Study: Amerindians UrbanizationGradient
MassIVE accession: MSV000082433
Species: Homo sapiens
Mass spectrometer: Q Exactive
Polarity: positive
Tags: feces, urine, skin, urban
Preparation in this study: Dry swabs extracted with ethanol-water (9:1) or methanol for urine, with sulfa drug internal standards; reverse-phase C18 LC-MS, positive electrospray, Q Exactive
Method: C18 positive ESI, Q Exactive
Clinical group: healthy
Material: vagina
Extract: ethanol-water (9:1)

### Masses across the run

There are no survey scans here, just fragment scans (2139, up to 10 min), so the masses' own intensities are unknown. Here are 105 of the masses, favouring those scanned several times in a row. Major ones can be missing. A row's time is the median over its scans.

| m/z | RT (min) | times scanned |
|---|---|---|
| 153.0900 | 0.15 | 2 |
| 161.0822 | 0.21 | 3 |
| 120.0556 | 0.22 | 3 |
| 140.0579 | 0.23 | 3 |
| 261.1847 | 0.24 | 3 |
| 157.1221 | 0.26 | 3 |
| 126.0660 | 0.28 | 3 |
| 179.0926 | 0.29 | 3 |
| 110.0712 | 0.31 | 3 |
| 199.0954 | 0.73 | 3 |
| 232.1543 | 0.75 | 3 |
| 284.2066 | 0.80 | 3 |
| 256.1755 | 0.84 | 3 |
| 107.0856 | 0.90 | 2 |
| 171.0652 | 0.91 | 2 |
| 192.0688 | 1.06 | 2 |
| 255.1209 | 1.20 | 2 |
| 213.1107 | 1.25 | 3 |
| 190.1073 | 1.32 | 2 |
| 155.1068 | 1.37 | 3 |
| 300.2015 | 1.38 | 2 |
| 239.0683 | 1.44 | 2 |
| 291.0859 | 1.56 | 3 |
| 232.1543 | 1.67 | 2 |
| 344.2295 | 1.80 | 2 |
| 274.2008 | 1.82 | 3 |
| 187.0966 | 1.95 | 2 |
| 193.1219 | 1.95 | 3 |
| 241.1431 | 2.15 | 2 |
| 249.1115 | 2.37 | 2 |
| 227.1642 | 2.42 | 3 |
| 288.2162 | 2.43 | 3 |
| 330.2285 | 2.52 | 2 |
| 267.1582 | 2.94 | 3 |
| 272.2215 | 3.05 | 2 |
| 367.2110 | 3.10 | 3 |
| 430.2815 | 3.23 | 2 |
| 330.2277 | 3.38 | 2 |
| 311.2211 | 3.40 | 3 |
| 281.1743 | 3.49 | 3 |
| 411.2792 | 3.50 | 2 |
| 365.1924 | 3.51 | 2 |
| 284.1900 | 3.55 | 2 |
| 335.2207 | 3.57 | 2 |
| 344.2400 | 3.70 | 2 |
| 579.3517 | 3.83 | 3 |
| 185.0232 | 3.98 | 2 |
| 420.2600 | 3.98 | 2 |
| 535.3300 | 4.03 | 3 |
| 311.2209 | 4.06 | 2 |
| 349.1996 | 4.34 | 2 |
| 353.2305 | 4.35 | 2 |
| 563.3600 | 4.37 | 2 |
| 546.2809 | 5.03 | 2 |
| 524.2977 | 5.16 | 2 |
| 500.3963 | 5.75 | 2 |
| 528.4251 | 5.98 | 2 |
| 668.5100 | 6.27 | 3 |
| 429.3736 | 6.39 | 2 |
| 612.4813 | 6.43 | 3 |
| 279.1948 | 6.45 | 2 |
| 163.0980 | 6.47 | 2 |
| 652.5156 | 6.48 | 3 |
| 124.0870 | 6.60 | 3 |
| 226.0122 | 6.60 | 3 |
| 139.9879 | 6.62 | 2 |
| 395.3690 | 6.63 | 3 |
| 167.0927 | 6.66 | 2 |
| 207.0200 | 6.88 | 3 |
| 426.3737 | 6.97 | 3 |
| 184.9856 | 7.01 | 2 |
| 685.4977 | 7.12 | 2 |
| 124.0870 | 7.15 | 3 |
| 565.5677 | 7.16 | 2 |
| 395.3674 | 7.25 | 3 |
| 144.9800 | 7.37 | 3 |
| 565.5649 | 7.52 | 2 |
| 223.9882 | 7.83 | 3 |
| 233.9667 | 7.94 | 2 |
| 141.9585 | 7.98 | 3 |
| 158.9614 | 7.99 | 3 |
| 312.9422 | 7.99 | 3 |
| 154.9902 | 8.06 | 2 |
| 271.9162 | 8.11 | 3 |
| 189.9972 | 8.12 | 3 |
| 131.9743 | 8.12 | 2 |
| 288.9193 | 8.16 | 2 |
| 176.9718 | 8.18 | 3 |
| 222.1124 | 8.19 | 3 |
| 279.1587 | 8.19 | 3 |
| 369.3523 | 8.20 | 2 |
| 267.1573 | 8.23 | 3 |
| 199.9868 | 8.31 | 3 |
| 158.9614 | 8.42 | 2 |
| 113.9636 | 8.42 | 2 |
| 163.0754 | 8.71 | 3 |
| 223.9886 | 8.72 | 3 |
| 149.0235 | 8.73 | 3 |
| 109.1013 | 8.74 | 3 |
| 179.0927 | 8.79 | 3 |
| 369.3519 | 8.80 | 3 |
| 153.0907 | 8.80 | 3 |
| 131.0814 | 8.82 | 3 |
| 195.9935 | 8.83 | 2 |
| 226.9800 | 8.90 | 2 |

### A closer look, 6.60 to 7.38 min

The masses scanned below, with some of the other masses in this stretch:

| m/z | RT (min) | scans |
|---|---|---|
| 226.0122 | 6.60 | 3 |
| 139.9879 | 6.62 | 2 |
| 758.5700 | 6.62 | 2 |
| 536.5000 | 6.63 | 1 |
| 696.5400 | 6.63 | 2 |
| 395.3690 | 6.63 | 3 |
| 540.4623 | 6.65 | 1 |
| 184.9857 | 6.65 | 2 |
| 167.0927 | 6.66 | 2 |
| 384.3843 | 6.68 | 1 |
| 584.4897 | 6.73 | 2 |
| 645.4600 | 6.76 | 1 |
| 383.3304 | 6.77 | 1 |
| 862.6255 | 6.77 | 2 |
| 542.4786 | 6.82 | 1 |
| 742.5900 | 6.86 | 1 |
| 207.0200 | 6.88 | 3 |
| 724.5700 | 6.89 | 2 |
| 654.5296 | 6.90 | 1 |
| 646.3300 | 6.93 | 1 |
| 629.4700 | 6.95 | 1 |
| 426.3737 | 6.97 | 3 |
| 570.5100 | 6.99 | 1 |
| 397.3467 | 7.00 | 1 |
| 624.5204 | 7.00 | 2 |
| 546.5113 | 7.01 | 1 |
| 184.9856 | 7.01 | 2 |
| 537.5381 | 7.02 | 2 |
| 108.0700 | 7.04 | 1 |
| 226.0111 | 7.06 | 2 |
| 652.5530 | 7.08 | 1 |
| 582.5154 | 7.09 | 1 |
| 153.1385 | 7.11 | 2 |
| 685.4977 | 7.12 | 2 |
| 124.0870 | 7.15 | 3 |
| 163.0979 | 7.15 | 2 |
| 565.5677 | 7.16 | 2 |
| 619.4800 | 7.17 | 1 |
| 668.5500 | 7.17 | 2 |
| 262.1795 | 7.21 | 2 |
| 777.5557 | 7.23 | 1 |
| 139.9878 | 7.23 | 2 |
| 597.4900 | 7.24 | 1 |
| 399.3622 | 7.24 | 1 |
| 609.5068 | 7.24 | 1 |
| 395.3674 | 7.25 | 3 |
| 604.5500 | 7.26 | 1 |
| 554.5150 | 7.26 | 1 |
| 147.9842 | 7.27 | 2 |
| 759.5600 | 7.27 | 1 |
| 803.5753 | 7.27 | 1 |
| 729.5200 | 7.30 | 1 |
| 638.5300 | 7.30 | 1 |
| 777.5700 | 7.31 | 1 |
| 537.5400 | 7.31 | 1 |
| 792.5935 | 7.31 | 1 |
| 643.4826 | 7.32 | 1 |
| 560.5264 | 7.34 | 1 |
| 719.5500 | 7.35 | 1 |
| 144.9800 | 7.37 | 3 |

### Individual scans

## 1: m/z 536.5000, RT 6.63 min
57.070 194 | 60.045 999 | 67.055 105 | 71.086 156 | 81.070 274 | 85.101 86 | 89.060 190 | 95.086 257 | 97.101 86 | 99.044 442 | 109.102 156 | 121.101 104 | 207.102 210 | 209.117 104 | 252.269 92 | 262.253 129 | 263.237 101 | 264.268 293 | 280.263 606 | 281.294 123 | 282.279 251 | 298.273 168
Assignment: Ion formula C34H66NO3+; adduct and structure open. Confidence 0.99.
Peaks: 57.070 C4H9+; 60.045 C2H6NO+; 67.055 C5H7+; 71.086 C5H11+; 81.070 C6H9+; 85.101 C6H13+; 95.086 C7H11+; 97.101 C7H13+; 99.044 C5H7O2+; 109.102 C8H13+; 209.117 C12H17O3+; 252.269 C17H34N+; 262.253 C18H32N+; 263.237 C18H31O+; 264.268 C18H34N+; 280.263 C18H34NO+; 282.279 C18H36NO+; 298.273 C18H36NO2+

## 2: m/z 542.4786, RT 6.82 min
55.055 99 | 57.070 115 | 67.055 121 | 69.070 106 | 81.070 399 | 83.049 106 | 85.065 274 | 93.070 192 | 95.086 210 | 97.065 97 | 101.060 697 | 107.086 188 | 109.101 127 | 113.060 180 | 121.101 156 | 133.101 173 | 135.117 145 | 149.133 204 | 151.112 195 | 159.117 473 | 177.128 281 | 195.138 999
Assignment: Formula C32H60O5 ([M+NH4]+), rings plus double bonds: 3. No structure assigned.
Peaks: 55.055 C4H7+; 57.070 C4H9+; 67.055 C5H7+; 69.070 C5H9+; 81.070 C6H9+; 83.049 C5H7O+; 85.065 C5H9O+; 93.070 C7H9+; 95.086 C7H11+; 97.065 C6H9O+; 101.060 C5H9O2+; 107.086 C8H11+; 109.101 C8H13+; 113.060 C6H9O2+; 135.117 C10H15+; 149.133 C11H17+; 151.112 C10H15O+; 159.117 C12H15+; 177.128 C12H17O+; 195.138 C12H19O2+

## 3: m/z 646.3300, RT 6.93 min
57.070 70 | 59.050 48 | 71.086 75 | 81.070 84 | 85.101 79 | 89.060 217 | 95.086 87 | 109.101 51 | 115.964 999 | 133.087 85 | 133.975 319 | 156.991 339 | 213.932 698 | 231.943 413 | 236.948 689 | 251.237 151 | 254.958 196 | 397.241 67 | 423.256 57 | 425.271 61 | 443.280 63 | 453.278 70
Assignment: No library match. No formula scored well. Fragments with one fitting formula: 109.101 C8H13+, 95.086 C7H11+, 89.060 C4H9O2+, 85.101 C6H13+, 81.070 C6H9+, 71.086 C5H11+, 57.070 C4H9+.

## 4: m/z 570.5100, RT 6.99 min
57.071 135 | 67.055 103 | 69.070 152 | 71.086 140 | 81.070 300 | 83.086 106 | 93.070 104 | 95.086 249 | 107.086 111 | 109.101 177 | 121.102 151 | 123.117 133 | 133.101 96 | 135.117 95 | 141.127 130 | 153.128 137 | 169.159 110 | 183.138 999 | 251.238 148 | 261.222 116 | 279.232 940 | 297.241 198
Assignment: Likely formula C34H64O5 ([M+NH4]+, ion C34H68NO5+). Confidence 0.88.
Peaks: 57.071 C4H9+; 67.055 C5H7+; 69.070 C5H9+; 71.086 C5H11+; 81.070 C6H9+; 83.086 C6H11+; 93.070 C7H9+; 95.086 C7H11+; 107.086 C8H11+; 109.101 C8H13+; 123.117 C9H15+; 135.117 C10H15+; 141.127 C9H17O+; 153.128 C10H17O+; 169.159 C11H21O+; 183.138 C11H19O2+; 251.238 C17H31O+; 261.222 C18H29O+; 279.232 C18H31O2+; 297.241 C18H33O3+

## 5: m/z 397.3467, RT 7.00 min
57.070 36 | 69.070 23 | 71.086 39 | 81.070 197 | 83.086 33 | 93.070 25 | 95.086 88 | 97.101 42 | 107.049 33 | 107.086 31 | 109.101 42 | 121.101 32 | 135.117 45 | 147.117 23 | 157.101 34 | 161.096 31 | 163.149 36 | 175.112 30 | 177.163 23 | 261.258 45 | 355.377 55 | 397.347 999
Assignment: Likely formula C28H44O ([M+H]+, ion C28H45O+). Confidence 0.76.
Chance of each structure for C28H44O [M+H]+: campesta-3,5-dien-7-one, CC(C)C(C)CCC(C)C1CCC2C3C(=O)C=C4C=CCCC4(C)C3CCC12C: 0.10; something else: 0.90
Peaks: 57.070 C4H9+; 69.070 C5H9+; 71.086 C5H11+; 81.070 C6H9+; 83.086 C6H11+; 93.070 C7H9+; 95.086 C7H11+; 97.101 C7H13+; 107.049 C7H7O+; 107.086 C8H11+; 109.101 C8H13+; 135.117 C10H15+; 147.117 C11H15+; 157.101 C12H13+; 161.096 C11H13O+; 163.149 C12H19+; 175.112 C12H15O+; 177.163 C13H21+; 261.258 C19H33+ (loss of C9H12O); 397.347 C28H45O+ (precursor)

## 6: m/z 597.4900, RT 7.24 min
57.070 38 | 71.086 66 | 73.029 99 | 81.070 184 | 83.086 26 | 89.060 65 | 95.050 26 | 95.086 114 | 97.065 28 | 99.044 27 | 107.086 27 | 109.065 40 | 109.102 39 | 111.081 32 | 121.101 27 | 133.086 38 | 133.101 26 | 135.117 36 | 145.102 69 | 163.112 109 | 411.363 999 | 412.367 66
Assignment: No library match. Ranked ion formulas (unconfirmed): C39H65O4+, score 0.38. Fragments with one fitting formula: 163.112 C11H15O+, 145.102 C11H13+, 95.086 C7H11+, 89.060 C4H9O2+, 81.070 C6H9+, 73.029 C3H5O2+, 71.086 C5H11+.

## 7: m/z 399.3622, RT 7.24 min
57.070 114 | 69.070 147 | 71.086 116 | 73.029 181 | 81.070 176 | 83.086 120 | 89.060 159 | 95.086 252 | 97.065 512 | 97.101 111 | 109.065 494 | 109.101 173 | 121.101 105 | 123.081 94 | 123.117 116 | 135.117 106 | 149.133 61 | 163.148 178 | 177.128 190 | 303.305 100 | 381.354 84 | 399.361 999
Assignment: Tentatively campest-4-en-3-one, CC(C)C(C)CCC(C)C1CCC2C3CCC4=CC(=O)CCC4(C)C3CCC12C (C28H46O, [M+H]+). Confidence 0.65.
Chance of each structure for C28H46O [M+H]+: campest-4-en-3-one, CC(C)C(C)CCC(C)C1CCC2C3CCC4=CC(=O)CCC4(C)C3CCC12C: 0.65; CCC(C)CCCC(C)C1CCC2C3CCC4=CC(=O)CCC4(C)C3CCC12C: 0.03; something else: 0.32
Peaks: 57.070 C4H9+; 69.070 C5H9+; 71.086 C5H11+; 81.070 C6H9+; 83.086 C6H11+; 95.086 C7H11+; 97.065 C6H9O+; 97.101 C7H13+; 109.065 C7H9O+; 109.101 C8H13+; 123.117 C9H15+; 135.117 C10H15+; 149.133 C11H17+; 163.148 C12H19+; 177.128 C12H17O+; 303.305 C22H39+ (loss of C6H8O); 399.361 C28H47O+ (precursor)

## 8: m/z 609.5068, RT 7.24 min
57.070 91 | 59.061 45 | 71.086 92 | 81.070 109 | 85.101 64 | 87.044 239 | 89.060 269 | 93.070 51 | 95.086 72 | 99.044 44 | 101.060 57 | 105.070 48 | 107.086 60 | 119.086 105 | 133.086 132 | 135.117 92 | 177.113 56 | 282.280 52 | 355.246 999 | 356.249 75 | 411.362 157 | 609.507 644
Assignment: Ion formula probably C37H69O6+. This ion alone may not settle the call.

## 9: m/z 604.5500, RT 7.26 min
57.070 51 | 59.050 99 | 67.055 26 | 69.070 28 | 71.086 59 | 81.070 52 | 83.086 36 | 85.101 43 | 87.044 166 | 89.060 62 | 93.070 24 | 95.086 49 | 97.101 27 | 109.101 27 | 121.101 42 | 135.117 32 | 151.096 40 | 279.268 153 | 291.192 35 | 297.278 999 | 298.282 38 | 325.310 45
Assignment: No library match. Ranked ion formulas (unconfirmed): C35H74NO6+, score 0.60. The first would be C35H70O6 as [M+NH4]+. Assuming C35H74NO6+: assigned ions: 325.310 C21H41O2+, 297.278 C19H37O2+, 279.268 C19H35O+, 151.096 C6H15O4+, 95.086 C7H11+, 87.044 C4H7O2+, 85.101 C6H13+, 81.070 C6H9+, 71.086 C5H11+, 59.050 C3H7O+, 57.070 C4H9+.

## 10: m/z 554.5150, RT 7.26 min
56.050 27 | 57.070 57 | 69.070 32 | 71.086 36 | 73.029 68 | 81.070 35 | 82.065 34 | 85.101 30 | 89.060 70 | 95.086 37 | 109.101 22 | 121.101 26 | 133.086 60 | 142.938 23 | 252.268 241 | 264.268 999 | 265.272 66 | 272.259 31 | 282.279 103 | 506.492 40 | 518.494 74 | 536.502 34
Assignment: Likely formula C34H67NO4 ([M+H]+, ion C34H68NO4+). Confidence 0.96. Likely class: Sphingolipids.
Peaks: 57.070 C4H9+; 73.029 C3H5O2+; 252.268 C17H34N+; 264.268 C18H34N+; 282.279 C18H36NO+; 506.492 C33H64NO2+ (loss of CH4O2); 518.494 C34H64NO2+ (loss of 2 H2O)

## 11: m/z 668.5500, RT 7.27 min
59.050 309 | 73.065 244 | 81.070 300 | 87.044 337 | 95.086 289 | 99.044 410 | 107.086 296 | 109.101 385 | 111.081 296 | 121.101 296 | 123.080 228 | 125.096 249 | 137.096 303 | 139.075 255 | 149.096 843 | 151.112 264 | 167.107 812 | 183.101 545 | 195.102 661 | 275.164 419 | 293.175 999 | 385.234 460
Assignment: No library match. No formula scored well. Fragments with one fitting formula: 149.096 C10H13O+, 111.081 C7H11O+, 109.101 C8H13+, 107.086 C8H11+, 95.086 C7H11+, 87.044 C4H7O2+, 81.070 C6H9+, 73.065 C4H9O+, 59.050 C3H7O+.

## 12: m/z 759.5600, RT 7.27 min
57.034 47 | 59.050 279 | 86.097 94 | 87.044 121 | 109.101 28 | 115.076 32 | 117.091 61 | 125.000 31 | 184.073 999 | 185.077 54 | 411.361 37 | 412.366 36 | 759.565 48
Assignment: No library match. No formula scored well. Fragments with one fitting formula: 117.091 C6H13O2+, 87.044 C4H7O2+, 86.097 C5H12N+, 59.050 C3H7O+.

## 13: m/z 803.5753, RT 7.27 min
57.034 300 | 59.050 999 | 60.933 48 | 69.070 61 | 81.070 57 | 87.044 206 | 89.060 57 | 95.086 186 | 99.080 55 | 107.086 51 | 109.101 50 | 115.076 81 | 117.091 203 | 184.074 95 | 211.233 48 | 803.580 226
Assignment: Ion formula probably C40H83O15+. Confidence 0.72.
Chance of each structure for C40H82O15 [M+H]+: COCC(O)COC(C)COC(C)COC(C)COC(C)COC(C)COC(C)COC(C)COC(C)COC(C)COC(C)COC(C)COC(C)CO: 0.46; CC(O)COC(C)COC(C)COC(C)COC(C)COC(C)COC(C)COC(C)COC(C)COC(C)COC(C)COC(C)COC(C)COCO (in silico): 0.03; something else: 0.51
Peaks: 57.034 C3H5O+; 59.050 C3H7O+; 69.070 C5H9+; 81.070 C6H9+; 87.044 C4H7O2+; 89.060 C4H9O2+; 95.086 C7H11+; 99.080 C6H11O+; 107.086 C8H11+; 109.101 C8H13+; 115.076 C6H11O2+; 117.091 C6H13O2+; 803.580 C40H83O15+ (precursor)

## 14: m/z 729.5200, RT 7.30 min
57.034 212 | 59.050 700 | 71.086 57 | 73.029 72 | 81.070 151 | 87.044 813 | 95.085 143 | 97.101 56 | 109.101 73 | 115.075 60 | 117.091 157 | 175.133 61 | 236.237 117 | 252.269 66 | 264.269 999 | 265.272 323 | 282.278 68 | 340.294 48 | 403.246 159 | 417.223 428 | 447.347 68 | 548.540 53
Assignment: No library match. Ranked ion formulas (unconfirmed): C39H74N2O8P+, score 0.08. Fragments with one fitting formula: 117.091 C6H13O2+, 109.101 C8H13+, 97.101 C7H13+, 95.085 C7H11+, 87.044 C4H7O2+, 81.070 C6H9+, 73.029 C3H5O2+, 71.086 C5H11+, 59.050 C3H7O+, 57.034 C3H5O+.

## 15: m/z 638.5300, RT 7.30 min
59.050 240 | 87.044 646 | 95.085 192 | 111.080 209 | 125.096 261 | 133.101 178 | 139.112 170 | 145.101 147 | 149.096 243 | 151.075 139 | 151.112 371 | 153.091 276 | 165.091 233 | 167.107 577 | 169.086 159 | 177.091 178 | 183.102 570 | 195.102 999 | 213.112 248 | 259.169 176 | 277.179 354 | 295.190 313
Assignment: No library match. No formula scored well. Fragments with one fitting formula: 151.112 C10H15O+, 145.101 C11H13+, 95.085 C7H11+, 87.044 C4H7O2+, 59.050 C3H7O+.

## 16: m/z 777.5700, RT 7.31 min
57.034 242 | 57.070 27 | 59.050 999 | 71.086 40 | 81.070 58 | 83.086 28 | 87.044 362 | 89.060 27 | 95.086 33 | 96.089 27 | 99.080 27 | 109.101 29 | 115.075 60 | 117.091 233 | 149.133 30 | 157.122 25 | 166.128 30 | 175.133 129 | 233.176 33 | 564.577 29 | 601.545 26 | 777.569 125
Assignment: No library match. No formula scored well. Fragments with one fitting formula: 117.091 C6H13O2+, 115.075 C6H11O2+, 87.044 C4H7O2+, 81.070 C6H9+, 59.050 C3H7O+, 57.034 C3H5O+.

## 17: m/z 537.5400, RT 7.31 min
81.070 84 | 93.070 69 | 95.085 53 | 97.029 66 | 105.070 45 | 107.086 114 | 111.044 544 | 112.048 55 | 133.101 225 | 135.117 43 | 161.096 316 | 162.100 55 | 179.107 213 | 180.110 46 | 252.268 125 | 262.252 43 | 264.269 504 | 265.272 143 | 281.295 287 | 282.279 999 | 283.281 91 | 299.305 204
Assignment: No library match. No formula scored well. Fragments with one fitting formula: 107.086 C8H11+, 97.029 C5H5O2+, 95.085 C7H11+, 93.070 C7H9+, 81.070 C6H9+.

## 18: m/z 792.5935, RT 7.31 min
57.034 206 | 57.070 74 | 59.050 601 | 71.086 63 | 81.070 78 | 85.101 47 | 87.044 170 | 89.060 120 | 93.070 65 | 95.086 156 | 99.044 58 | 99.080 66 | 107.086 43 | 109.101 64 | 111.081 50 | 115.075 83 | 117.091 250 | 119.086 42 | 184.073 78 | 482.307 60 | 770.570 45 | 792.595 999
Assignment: Ion formula probably C46H83NO7P+. A better scan would help confirm this. Confidence 0.67.
Peaks: 57.034 C3H5O+; 57.070 C4H9+; 59.050 C3H7O+; 71.086 C5H11+; 81.070 C6H9+; 85.101 C6H13+; 87.044 C4H7O2+; 93.070 C7H9+; 95.086 C7H11+; 99.044 C5H7O2+; 99.080 C6H11O+; 107.086 C8H11+; 109.101 C8H13+; 111.081 C7H11O+; 115.075 C6H11O2+; 117.091 C6H13O2+; 119.086 C9H11+; 184.073 C5H15NO4P+; 792.595 C46H83NO7P+ (precursor)

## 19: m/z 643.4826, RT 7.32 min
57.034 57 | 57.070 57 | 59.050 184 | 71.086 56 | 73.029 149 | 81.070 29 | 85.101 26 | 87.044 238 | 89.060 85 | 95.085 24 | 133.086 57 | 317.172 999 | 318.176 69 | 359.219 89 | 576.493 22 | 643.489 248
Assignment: Ion formula probably C32H68NO11+. What was isolated is the M+1 isotope of that ion.

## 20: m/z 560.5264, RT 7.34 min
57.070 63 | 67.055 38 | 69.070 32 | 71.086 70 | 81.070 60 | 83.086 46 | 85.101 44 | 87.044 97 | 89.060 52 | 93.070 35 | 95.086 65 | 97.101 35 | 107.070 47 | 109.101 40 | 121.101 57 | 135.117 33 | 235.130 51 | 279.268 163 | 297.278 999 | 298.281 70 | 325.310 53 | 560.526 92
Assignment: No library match. Ranked ion formulas (unconfirmed): C33H70NO5+, score 0.25. Fragments with one fitting formula: 95.086 C7H11+, 89.060 C4H9O2+, 87.044 C4H7O2+, 81.070 C6H9+, 71.086 C5H11+, 57.070 C4H9+.

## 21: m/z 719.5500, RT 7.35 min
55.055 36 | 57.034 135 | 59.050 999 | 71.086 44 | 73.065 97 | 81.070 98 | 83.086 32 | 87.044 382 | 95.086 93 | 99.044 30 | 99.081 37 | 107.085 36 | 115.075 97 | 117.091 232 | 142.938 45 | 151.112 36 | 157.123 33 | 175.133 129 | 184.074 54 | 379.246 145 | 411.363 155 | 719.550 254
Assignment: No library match. No formula scored well. Fragments with one fitting formula: 95.086 C7H11+, 87.044 C4H7O2+, 81.070 C6H9+, 73.065 C4H9O+, 59.050 C3H7O+, 57.034 C3H5O+.

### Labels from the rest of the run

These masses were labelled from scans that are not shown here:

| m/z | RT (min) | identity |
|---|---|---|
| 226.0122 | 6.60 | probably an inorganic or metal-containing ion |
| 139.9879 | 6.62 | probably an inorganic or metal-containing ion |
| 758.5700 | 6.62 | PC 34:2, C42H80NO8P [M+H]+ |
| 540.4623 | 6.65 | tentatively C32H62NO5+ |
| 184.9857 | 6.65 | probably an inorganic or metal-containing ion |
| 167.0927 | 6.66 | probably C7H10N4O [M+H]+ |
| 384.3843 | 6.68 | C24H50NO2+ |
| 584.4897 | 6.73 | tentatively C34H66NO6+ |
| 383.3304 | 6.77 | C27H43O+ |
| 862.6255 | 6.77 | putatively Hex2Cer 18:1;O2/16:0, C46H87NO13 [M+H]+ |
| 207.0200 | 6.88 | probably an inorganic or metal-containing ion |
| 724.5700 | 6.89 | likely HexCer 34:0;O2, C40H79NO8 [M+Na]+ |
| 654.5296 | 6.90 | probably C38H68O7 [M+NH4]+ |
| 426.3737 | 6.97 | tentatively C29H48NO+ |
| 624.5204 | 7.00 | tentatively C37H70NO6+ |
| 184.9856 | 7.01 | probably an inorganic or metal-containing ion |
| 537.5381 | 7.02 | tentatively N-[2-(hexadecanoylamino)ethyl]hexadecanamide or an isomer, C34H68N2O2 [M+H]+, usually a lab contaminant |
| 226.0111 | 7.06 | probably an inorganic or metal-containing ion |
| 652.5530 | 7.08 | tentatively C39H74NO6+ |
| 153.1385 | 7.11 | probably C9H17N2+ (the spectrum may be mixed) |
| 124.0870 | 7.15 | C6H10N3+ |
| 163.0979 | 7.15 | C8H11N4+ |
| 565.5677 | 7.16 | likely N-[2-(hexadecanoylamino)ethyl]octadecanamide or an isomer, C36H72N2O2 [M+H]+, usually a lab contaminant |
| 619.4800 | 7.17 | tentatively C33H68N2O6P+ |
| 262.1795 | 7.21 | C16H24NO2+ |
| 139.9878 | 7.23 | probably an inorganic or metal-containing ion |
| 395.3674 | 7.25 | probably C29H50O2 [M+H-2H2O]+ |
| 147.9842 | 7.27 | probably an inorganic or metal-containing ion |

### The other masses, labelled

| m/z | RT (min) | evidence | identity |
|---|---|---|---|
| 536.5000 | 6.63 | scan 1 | C34H66NO3+ |
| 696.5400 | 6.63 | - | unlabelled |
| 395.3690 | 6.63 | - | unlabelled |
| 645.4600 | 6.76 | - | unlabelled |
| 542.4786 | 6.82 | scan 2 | probably C32H60O5 [M+NH4]+ |
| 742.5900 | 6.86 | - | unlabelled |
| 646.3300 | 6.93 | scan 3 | unlabelled |
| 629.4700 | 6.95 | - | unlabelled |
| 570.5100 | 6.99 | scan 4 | probably C34H64O5 [M+NH4]+ |
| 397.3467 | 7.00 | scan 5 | probably C28H44O [M+H]+ |
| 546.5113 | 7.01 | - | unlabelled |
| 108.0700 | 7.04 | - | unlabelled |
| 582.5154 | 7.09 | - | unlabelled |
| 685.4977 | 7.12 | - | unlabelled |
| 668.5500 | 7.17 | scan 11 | unlabelled |
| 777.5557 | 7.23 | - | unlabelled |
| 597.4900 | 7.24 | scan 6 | unlabelled |
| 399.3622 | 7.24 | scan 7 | tentatively campest-4-en-3-one, C28H46O [M+H]+ |
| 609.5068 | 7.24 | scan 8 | tentatively C37H69O6+ |
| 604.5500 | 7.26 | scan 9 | unlabelled |
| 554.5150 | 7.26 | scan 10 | probably C34H67NO4 [M+H]+ |
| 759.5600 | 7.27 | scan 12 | unlabelled |
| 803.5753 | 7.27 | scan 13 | tentatively C40H83O15+ |
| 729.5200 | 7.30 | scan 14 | unlabelled |
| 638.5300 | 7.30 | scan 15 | unlabelled |
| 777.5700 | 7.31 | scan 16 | unlabelled |
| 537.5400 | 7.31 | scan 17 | unlabelled |
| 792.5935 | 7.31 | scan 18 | tentatively C46H83NO7P+ |
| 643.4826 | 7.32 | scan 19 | perhaps an isotope peak of C32H68NO11+ |
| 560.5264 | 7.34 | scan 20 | unlabelled |
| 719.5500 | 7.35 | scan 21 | unlabelled |
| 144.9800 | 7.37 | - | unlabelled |